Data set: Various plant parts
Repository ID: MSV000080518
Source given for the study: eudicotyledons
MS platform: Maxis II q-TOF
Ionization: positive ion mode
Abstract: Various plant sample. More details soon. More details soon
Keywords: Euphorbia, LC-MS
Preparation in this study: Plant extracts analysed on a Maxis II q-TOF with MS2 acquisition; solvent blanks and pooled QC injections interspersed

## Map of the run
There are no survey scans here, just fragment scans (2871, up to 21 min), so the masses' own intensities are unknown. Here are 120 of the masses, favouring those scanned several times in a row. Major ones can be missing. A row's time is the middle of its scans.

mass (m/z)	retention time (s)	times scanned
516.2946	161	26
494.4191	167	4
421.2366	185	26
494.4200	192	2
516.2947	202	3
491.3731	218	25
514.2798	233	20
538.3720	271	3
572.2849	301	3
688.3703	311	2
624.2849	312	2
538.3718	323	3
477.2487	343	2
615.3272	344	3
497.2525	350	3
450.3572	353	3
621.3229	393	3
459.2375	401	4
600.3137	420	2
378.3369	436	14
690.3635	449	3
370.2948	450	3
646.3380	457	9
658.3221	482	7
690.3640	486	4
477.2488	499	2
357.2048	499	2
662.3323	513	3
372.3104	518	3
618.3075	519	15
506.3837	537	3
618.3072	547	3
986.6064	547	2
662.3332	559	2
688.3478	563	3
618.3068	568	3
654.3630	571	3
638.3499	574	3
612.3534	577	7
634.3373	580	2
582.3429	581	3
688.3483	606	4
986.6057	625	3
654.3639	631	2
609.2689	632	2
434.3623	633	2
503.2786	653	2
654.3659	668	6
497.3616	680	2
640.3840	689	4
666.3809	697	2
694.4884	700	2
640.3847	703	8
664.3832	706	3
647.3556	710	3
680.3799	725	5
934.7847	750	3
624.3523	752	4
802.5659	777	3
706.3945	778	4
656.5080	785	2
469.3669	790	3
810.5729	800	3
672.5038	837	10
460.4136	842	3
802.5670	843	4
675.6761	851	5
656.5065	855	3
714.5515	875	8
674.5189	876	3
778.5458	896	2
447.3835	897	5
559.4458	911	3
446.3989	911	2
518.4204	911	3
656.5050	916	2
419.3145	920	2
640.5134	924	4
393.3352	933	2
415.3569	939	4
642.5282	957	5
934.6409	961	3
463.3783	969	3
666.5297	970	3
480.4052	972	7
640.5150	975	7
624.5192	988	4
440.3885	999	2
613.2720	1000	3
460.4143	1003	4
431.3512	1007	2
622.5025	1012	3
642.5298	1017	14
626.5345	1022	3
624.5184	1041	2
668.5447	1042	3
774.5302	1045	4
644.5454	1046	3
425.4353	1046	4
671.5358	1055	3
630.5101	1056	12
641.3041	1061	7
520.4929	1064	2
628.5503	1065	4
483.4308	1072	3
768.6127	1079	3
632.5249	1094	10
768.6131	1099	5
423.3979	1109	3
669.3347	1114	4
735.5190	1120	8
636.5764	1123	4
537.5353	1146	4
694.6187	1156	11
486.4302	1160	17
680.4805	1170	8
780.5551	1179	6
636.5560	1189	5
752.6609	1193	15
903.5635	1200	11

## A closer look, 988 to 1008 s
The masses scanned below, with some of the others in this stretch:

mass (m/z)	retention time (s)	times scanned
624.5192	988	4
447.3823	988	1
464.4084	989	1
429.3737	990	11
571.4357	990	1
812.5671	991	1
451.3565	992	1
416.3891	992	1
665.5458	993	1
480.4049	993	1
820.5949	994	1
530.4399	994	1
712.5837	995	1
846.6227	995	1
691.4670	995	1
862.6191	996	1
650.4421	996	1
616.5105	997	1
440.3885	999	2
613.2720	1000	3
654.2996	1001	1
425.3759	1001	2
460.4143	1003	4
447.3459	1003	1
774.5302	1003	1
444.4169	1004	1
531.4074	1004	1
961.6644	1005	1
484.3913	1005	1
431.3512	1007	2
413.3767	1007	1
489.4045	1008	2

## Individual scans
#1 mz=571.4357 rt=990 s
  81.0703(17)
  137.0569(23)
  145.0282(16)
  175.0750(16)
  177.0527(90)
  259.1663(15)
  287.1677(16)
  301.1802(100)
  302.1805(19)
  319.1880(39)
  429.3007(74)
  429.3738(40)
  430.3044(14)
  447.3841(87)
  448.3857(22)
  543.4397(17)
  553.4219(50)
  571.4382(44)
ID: Mass differences fit H2O to 553.4219, CO to 543.4397. By mass alone: 81.0703 C6H9+.

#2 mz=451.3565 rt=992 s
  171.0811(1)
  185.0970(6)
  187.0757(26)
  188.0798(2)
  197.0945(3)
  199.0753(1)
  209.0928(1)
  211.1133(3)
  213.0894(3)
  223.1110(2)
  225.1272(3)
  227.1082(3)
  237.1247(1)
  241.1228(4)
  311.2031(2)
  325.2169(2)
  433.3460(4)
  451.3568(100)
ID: Tentatively Phylloquinone, CC(=CCC1=C(C)C(=O)c2ccccc2C1=O)CCCC(C)CCCC(C)CCCC(C)C or a related isomer (C31H46O2, [M+H]+). Confidence 0.60.
Peak assignments:
m/z 187.0757 C12H11O2+
m/z 197.0945 C14H13O+
m/z 199.0753 C13H11O2+
m/z 213.0894 C14H13O2+
m/z 223.1110 C16H15O+
m/z 225.1272 C16H17O+
m/z 241.1228 C16H17O2+
m/z 325.2169 C22H29O2+
m/z 433.3460 C31H45O+
m/z 451.3568 C31H47O2+ (precursor)
Candidates, with the chance of each:
Phylloquinone, CC(=CCC1=C(C)C(=O)c2ccccc2C1=O)CCCC(C)CCCC(C)CCCC(C)C as [M+H]+: 0.24
Cc1c2c(c3ccccc3c1O)OC(C)(CCCC(C)CCCC(C)CCCC(C)C)C=C2 as [M+H]+: 0.12
2-Hydroxy-vitamin K, CC(=CCC1C(=O)c2ccccc2C(=O)C1(C)O)CCCC(C)CCCC(C)CCCC(C)C as [M+H-H2O]+: 0.04
3-hydroxy-2-methyl-3-phytyl-2,3-dihydro-1,4-naphthoquinone, CC(=CCC1(O)C(=O)c2ccccc2C(=O)C1C)CCCC(C)CCCC(C)CCCC(C)C as [M+H-H2O]+: 0.03
none of these: 0.57

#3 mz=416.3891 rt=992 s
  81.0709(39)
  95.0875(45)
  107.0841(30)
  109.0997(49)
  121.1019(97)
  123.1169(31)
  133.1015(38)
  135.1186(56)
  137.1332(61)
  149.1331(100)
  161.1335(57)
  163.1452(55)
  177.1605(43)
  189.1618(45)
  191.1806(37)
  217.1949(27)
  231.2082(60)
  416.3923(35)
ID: By mass alone: 123.1169 C9H15+.

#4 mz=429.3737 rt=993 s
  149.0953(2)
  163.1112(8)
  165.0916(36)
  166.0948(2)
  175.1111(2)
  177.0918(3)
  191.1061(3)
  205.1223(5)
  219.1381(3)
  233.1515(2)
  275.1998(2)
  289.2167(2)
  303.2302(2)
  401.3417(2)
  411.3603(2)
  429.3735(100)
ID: Ion formula C29H49O2+; adduct and structure open.

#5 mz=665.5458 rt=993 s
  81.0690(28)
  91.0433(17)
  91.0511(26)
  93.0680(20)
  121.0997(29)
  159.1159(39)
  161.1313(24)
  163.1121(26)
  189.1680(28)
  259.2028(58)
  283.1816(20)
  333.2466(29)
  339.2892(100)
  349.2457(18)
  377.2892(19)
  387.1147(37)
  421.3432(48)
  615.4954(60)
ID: Ion formula probably C39H73N2O6+. Another ion of the same compound would help confirm this.

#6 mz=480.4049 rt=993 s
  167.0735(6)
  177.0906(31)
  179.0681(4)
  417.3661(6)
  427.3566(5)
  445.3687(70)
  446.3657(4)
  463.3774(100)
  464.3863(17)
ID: Ion C29H54NO4+, likely [M+NH4]+ of C29H50O4; structure open. Confidence 0.97.
Peak assignments:
m/z 177.0906 C11H13O2+
m/z 427.3566 C29H47O2+
m/z 445.3687 C29H49O3+
m/z 463.3774 C29H51O4+
m/z 464.3863 C29H52O4+•
Candidates for C29H50O4 [M+NH4]+, with the chance of each:
CC1=C(CCC(C)(O)CCCC(C)CCCC(C)CCCC(C)C)C(=O)C2(C)OC2(C)C1=O: 0.16
Alpha-Tocospiro A, CC(=O)C1(O)C(C)=C(C)C(=O)C12CCC(C)(CCCC(C)CCCC(C)CCCC(C)C)O2: 0.15
CC1=C(C)C(=O)C2(CCC(C)(O)CCCC(C)CCCC(C)CCCC(C)C)OC2(C)C1=O: 0.10
CC1=C2CCC(C)(CCCC(C)CCCC(C)CCCC(C)C)OC23OC3(C)C(C)(O)C1=O: 0.07
CC(=O)C12OC(C)(CCCC(C)CCCC(C)CCCC(C)C)CCC1(O)C(=O)C(C)=C2C: 0.05
none of these: 0.47

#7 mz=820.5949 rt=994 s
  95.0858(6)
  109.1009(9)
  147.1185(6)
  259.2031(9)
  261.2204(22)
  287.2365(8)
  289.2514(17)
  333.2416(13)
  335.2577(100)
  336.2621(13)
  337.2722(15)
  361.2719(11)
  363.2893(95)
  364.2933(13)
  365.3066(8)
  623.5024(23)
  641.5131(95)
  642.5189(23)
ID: Fragments are those of a monogalactosyldiacylglycerol. Mass fits MGDG 18:3_20:3, C47H78O10, as [M+NH4]+.
Peak assignments:
m/z 95.0858 C7H11+
m/z 109.1009 C8H13+
m/z 259.2031 C18H27O+
m/z 261.2204 C18H29O+
m/z 287.2365 C20H31O+
m/z 289.2514 C20H33O+
m/z 333.2416 C21H33O3+
m/z 335.2577 C21H35O3+
m/z 337.2722 C21H37O3+
m/z 361.2719 C23H37O3+
m/z 363.2893 C23H39O3+
m/z 623.5024 C41H67O4+
m/z 641.5131 C41H69O5+

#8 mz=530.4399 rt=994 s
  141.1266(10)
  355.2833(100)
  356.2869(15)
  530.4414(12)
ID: Ion formula C30H60NO6+; adduct and structure open. Confidence 0.94.
Peak assignments:
m/z 141.1266 C9H17O+
m/z 355.2833 C21H39O4+
m/z 530.4414 C30H60NO6+ (precursor)

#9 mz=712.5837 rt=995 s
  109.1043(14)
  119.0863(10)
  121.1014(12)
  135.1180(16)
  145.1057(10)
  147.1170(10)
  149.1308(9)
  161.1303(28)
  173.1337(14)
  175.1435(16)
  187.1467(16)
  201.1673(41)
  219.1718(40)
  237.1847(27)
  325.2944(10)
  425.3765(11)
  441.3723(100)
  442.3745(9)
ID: Ion formula probably C45H78NO5+. A better scan would help confirm this.

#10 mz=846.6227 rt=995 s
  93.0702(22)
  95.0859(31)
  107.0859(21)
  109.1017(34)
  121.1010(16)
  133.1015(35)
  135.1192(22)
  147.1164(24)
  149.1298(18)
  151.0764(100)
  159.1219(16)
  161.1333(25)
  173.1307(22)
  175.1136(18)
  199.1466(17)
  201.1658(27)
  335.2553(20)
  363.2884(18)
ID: By mass alone: 147.1164 C11H15+, 109.1017 C8H13+, 107.0859 C8H11+, 95.0859 C7H11+, 93.0702 C7H9+.

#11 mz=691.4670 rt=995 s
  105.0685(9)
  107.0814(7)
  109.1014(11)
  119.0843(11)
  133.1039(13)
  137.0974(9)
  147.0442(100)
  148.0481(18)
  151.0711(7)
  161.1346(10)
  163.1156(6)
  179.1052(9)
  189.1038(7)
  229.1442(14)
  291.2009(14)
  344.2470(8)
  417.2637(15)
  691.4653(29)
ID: Ion formula probably C42H63N2O6+. Confidence 0.58.
Peak assignments:
m/z 105.0685 C8H9+
m/z 107.0814 C3H11N2O2+
m/z 109.1014 C8H13+
m/z 119.0843 C9H11+
m/z 147.0442 C9H7O2+
m/z 151.0711 C4H11N2O4+
m/z 179.1052 C11H15O2+
m/z 229.1442 C15H19NO+•
m/z 417.2637 C25H37O5+
m/z 691.4653 C42H63N2O6+ (precursor)

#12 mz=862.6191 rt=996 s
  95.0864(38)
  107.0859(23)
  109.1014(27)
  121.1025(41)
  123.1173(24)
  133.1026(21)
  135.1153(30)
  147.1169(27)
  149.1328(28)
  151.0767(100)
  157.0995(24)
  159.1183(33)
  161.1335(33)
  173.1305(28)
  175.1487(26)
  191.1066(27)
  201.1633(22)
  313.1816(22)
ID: By mass alone: 149.1328 C11H17+, 147.1169 C11H15+, 123.1173 C9H15+, 109.1014 C8H13+, 107.0859 C8H11+.

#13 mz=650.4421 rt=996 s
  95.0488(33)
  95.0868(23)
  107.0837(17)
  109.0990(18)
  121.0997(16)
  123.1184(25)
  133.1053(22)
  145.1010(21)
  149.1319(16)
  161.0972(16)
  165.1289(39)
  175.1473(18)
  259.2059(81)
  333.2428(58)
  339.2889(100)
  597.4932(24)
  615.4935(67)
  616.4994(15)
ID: By mass alone: 149.1319 C11H17+, 145.1010 C11H13+.

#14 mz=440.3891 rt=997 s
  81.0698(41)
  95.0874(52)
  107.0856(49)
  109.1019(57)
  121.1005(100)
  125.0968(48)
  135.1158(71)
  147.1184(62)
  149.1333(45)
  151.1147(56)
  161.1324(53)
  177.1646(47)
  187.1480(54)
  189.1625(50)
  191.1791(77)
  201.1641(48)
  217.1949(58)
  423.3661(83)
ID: Ion formula probably C30H50NO+. Another ion of the same compound would help confirm this. Confidence 0.74.
Peak assignments:
m/z 81.0698 C6H9+
m/z 107.0856 C8H11+
m/z 135.1158 C10H15+
m/z 161.1324 C12H17+
m/z 187.1480 C14H19+
m/z 189.1625 C14H21+
m/z 191.1791 C14H23+
m/z 201.1641 C15H21+
m/z 217.1949 C16H25+

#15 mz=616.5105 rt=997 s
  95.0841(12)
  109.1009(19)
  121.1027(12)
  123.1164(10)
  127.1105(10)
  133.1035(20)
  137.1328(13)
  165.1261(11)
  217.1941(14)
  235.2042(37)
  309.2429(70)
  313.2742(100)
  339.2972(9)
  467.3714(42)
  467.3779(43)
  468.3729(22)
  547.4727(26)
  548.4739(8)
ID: Ion formula probably C35H70NO7+.
Peak assignments:
m/z 109.1009 C8H13+
m/z 123.1164 C9H15+
m/z 127.1105 C8H15O+
m/z 137.1328 C10H17+
m/z 165.1261 C11H17O+
m/z 217.1941 C16H25+
m/z 235.2042 C16H27O+
m/z 309.2429 C19H33O3+
m/z 313.2742 C19H37O3+

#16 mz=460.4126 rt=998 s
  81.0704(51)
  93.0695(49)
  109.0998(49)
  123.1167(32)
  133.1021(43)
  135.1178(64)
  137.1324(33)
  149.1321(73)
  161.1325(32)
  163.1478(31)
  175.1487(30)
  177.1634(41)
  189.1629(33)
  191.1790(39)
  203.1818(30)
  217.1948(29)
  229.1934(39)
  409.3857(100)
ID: Ion C30H54NO2+, likely [M+NH4]+ of C30H50O2; structure open. Confidence 0.95.
Peak assignments:
m/z 81.0704 C6H9+
m/z 93.0695 C7H9+
m/z 109.0998 C8H13+
m/z 123.1167 C9H15+
m/z 137.1324 C10H17+
m/z 149.1321 C11H17+
m/z 161.1325 C12H17+
m/z 163.1478 C12H19+
m/z 177.1634 C13H21+
m/z 189.1629 C14H21+
m/z 191.1790 C14H23+
m/z 217.1948 C16H25+
m/z 229.1934 C17H25+
Candidates for C30H50O2 [M+NH4]+, with the chance of each:
CC(C)=CCCC(C)=CCCC(C)=CCCC=C(C)CCC=C(C)CC=CC(C)(C)OO: 0.10
C=C(C)C(CCC(C)=CCCC(C)=CCCC=C(C)CCC=C(C)CCC=C(C)C)OO: 0.03
C=C(CCC=C(C)CCC=C(C)C)C(CCC=C(C)CCC=C(C)CCC=C(C)C)OO: 0.03
C=C(CCC=C(C)C)C(CCC(C)=CCCC=C(C)CCC=C(C)CCC=C(C)C)OO: 0.03
none of these: 0.81

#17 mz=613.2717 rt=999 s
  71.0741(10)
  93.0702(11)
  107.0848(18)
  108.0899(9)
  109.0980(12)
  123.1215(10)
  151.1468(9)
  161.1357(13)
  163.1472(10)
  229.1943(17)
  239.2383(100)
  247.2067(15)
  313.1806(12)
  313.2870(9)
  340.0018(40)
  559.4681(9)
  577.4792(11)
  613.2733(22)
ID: By mass alone: 163.1472 C12H19+, 151.1468 C11H19+, 107.0848 C8H11+, 93.0702 C7H9+.

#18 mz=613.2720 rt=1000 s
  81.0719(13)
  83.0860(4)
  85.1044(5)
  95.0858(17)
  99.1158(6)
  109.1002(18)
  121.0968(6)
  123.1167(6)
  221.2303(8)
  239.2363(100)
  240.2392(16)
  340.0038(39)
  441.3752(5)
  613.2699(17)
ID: By mass alone: 123.1167 C9H15+, 109.1002 C8H13+, 99.1158 C7H15+, 95.0858 C7H11+.

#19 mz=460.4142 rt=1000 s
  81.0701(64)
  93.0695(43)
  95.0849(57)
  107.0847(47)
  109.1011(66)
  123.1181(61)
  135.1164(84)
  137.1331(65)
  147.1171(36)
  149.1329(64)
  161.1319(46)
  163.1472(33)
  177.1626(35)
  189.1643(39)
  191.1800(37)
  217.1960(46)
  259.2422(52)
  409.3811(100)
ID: Ion C30H54NO2+, likely [M+NH4]+ of C30H50O2; structure open. Confidence 0.97.
Peak assignments:
m/z 81.0701 C6H9+
m/z 93.0695 C7H9+
m/z 95.0849 C7H11+
m/z 107.0847 C8H11+
m/z 109.1011 C8H13+
m/z 135.1164 C10H15+
m/z 147.1171 C11H15+
m/z 149.1329 C11H17+
m/z 161.1319 C12H17+
m/z 163.1472 C12H19+
m/z 177.1626 C13H21+
m/z 189.1643 C14H21+
m/z 259.2422 C19H31+
Candidates for C30H50O2 [M+NH4]+, with the chance of each:
CC(C)=CCCC(C)=CCCC(C)=CCCC=C(C)CCC=C(C)CC=CC(C)(C)OO: 0.10
C=C(C)C(CCC(C)=CCCC(C)=CCCC=C(C)CCC=C(C)CCC=C(C)C)OO: 0.03
C=C(CCC=C(C)CCC=C(C)C)C(CCC=C(C)CCC=C(C)CCC=C(C)C)OO: 0.03
C=C(CCC=C(C)C)C(CCC(C)=CCCC=C(C)CCC=C(C)CCC=C(C)C)OO: 0.03
none of these: 0.81

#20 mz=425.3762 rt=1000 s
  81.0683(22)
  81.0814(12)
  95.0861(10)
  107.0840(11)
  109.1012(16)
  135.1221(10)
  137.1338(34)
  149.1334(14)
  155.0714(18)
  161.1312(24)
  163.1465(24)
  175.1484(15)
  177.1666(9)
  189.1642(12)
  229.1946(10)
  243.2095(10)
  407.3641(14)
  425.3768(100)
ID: Ion formula C30H49O+; adduct and structure open.

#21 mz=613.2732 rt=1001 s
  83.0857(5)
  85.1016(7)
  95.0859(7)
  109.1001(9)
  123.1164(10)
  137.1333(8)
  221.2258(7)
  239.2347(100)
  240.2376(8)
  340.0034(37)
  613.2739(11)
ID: By mass alone: 123.1164 C9H15+, 109.1001 C8H13+, 95.0859 C7H11+, 85.1016 C6H13+.

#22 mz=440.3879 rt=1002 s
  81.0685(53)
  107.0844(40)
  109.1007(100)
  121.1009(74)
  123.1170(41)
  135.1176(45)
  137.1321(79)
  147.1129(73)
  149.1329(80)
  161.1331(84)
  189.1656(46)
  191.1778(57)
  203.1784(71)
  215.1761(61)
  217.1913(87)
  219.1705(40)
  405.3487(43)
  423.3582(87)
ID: Ion formula C30H50NO+; adduct and structure open. Confidence 0.95. Likely class: Prenol lipids.
Peak assignments:
m/z 107.0844 C8H11+
m/z 109.1007 C8H13+
m/z 123.1170 C9H15+
m/z 137.1321 C10H17+
m/z 149.1329 C11H17+
m/z 191.1778 C14H23+
m/z 203.1784 C15H23+
m/z 405.3487 C30H45+
m/z 423.3582 C30H47O+

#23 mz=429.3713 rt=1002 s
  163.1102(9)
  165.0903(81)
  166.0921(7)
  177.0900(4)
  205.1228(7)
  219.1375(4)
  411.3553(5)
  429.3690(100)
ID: Ion formula C29H49O2+; adduct and structure open. Confidence 0.94.
Peak assignments:
m/z 163.1102 C11H15O+
m/z 165.0903 C10H13O2+
m/z 177.0900 C11H13O2+
m/z 205.1228 C13H17O2+
m/z 219.1375 C14H19O2+
m/z 429.3690 C29H49O2+ (precursor)

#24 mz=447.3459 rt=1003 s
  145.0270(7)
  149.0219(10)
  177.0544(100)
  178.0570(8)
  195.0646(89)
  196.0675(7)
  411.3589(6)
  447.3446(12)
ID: Ion C28H47O4+, likely [M+H]+ of C28H46O4; structure open. Confidence 0.84.
Peak assignments:
m/z 145.0270 C9H5O2+
m/z 149.0219 C8H5O3+
m/z 177.0544 C10H9O3+
m/z 195.0646 C10H11O4+
m/z 447.3446 C28H47O4+ (precursor)
Candidates for C28H46O4 [M+H]+, with the chance of each:
octadecyl (E)-3-(4-hydroxy-3-methoxyphenyl)prop-2-enoate, CCCCCCCCCCCCCCCCCCOC(=O)C=Cc1ccc(O)c(OC)c1: 0.14
COc1cc(C=CC(=O)OCCCCCCCCCCCCCCCC(C)C)ccc1O: 0.08
none of these: 0.78

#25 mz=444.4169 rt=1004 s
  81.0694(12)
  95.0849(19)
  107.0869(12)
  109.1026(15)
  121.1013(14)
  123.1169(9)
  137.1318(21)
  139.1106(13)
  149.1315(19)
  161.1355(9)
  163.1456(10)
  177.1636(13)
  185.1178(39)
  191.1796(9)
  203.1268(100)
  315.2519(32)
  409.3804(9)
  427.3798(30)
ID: Ion formula C30H54NO+; adduct and structure open. A better scan would help confirm this. Some main peaks are unassigned, so the spectrum may be mixed.

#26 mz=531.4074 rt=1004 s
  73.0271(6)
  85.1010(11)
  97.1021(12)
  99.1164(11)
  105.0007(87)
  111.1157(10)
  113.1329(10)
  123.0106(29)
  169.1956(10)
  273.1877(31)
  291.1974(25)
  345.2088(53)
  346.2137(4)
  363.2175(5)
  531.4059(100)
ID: C30H58O5S, [M+H]+, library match (level 2). SMILES CCCCCCCCCCCCOC(=O)CCSCCC(=O)OCCCCCCC(O)CCCCC The spectrum does not place double bonds or branches.
Peak assignments:
m/z 73.0271 C3H5O2+
m/z 85.1010 C6H13+
m/z 99.1164 C7H15+
m/z 105.0007 C3H5O2S+
m/z 111.1157 C8H15+
m/z 113.1329 C8H17+
m/z 123.0106 C3H7O3S+
m/z 273.1877 C15H29O2S+
m/z 291.1974 C15H31O3S+
m/z 345.2088 C18H33O4S+
m/z 363.2175 C18H35O5S+
m/z 531.4059 C30H59O5S+ (precursor)

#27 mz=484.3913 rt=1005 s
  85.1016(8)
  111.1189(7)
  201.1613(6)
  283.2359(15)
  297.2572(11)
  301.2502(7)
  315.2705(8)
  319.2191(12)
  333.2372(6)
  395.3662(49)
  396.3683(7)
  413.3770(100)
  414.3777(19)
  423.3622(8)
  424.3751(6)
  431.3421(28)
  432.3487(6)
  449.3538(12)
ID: Ion formula probably C29H55ClNO2+. Confidence 0.89.
Peak assignments:
m/z 85.1016 C6H13+
m/z 431.3421 C29H48Cl+
m/z 449.3538 C29H50ClO+

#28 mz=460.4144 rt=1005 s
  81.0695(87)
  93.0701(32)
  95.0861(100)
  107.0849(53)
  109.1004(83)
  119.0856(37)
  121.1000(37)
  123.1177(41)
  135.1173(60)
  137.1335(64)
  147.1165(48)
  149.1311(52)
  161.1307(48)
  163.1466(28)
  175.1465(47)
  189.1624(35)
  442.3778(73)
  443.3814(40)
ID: Ion C30H54NO2+, likely [M+NH4]+ of C30H50O2; structure open. Confidence 0.87.
Peak assignments:
m/z 81.0695 C6H9+
m/z 93.0701 C7H9+
m/z 95.0861 C7H11+
m/z 107.0849 C8H11+
m/z 109.1004 C8H13+
m/z 119.0856 C9H11+
m/z 135.1173 C10H15+
m/z 147.1165 C11H15+
m/z 149.1311 C11H17+
m/z 163.1466 C12H19+
m/z 175.1465 C13H19+
m/z 189.1624 C14H21+
m/z 442.3778 C30H50O2+•

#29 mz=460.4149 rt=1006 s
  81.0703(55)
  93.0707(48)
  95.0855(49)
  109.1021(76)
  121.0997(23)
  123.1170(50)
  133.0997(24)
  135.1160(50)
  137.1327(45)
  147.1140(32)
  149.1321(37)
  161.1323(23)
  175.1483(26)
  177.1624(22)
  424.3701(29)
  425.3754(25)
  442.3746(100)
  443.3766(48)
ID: Ion C30H54NO2+, likely [M+NH4]+ of C30H50O2; structure open. Confidence 0.86.
Peak assignments:
m/z 81.0703 C6H9+
m/z 95.0855 C7H11+
m/z 123.1170 C9H15+
m/z 135.1160 C10H15+
m/z 137.1327 C10H17+
m/z 149.1321 C11H17+
m/z 161.1323 C12H17+
m/z 175.1483 C13H19+
m/z 177.1624 C13H21+
m/z 424.3701 C30H48O+•
m/z 425.3754 C30H49O+

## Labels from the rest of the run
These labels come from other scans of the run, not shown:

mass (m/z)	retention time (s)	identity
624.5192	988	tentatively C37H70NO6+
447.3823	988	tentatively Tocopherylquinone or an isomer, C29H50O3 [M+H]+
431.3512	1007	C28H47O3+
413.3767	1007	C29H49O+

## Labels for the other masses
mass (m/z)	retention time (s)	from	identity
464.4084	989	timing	probably [M+NH4]+ of the molecule that gives 447.3823 (tentatively Tocopherylquinone or an isomer)
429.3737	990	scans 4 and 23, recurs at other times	probably C29H49O2+ (perhaps background, or a peak's tail)
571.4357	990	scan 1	unknown
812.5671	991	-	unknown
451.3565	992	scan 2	tentatively Phylloquinone or an isomer, C31H46O2 [M+H]+
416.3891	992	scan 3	unknown
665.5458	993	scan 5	tentatively C39H73N2O6+
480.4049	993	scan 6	probably C29H50O4 [M+NH4]+
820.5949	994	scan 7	MGDG 18:3_20:3, C47H78O10 [M+NH4]+
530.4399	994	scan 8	C30H60NO6+
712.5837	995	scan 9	tentatively C45H78NO5+
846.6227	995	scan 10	unknown
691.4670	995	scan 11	tentatively C42H63N2O6+
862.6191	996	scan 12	unknown
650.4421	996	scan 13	unknown
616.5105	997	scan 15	tentatively C35H70NO7+
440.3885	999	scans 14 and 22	tentatively C30H50NO+
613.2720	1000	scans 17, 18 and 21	unknown
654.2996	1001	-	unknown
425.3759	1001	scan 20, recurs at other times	probably C30H49O+ (perhaps background, or a peak's tail)
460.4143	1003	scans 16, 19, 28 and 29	probably C30H50O2 [M+NH4]+
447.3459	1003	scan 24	probably C28H46O4 [M+H]+
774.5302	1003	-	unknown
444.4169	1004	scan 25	probably C30H54NO+ (the spectrum may be mixed)
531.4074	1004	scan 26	putatively CCCCCCCCCCCCOC(=O)CCSCCC(=O)OCCCCCCC(O)CCCCC or an isomer, C30H58O5S [M+H]+, usually a lab contaminant
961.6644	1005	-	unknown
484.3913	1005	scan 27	tentatively C29H55ClNO2+
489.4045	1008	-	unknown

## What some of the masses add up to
- At 988 s, 2 masses probably come from one molecule, tentatively Tocopherylquinone or an isomer (C29H50O3): 447.3823 [M+H]+ and 464.4084 [M+NH4]+.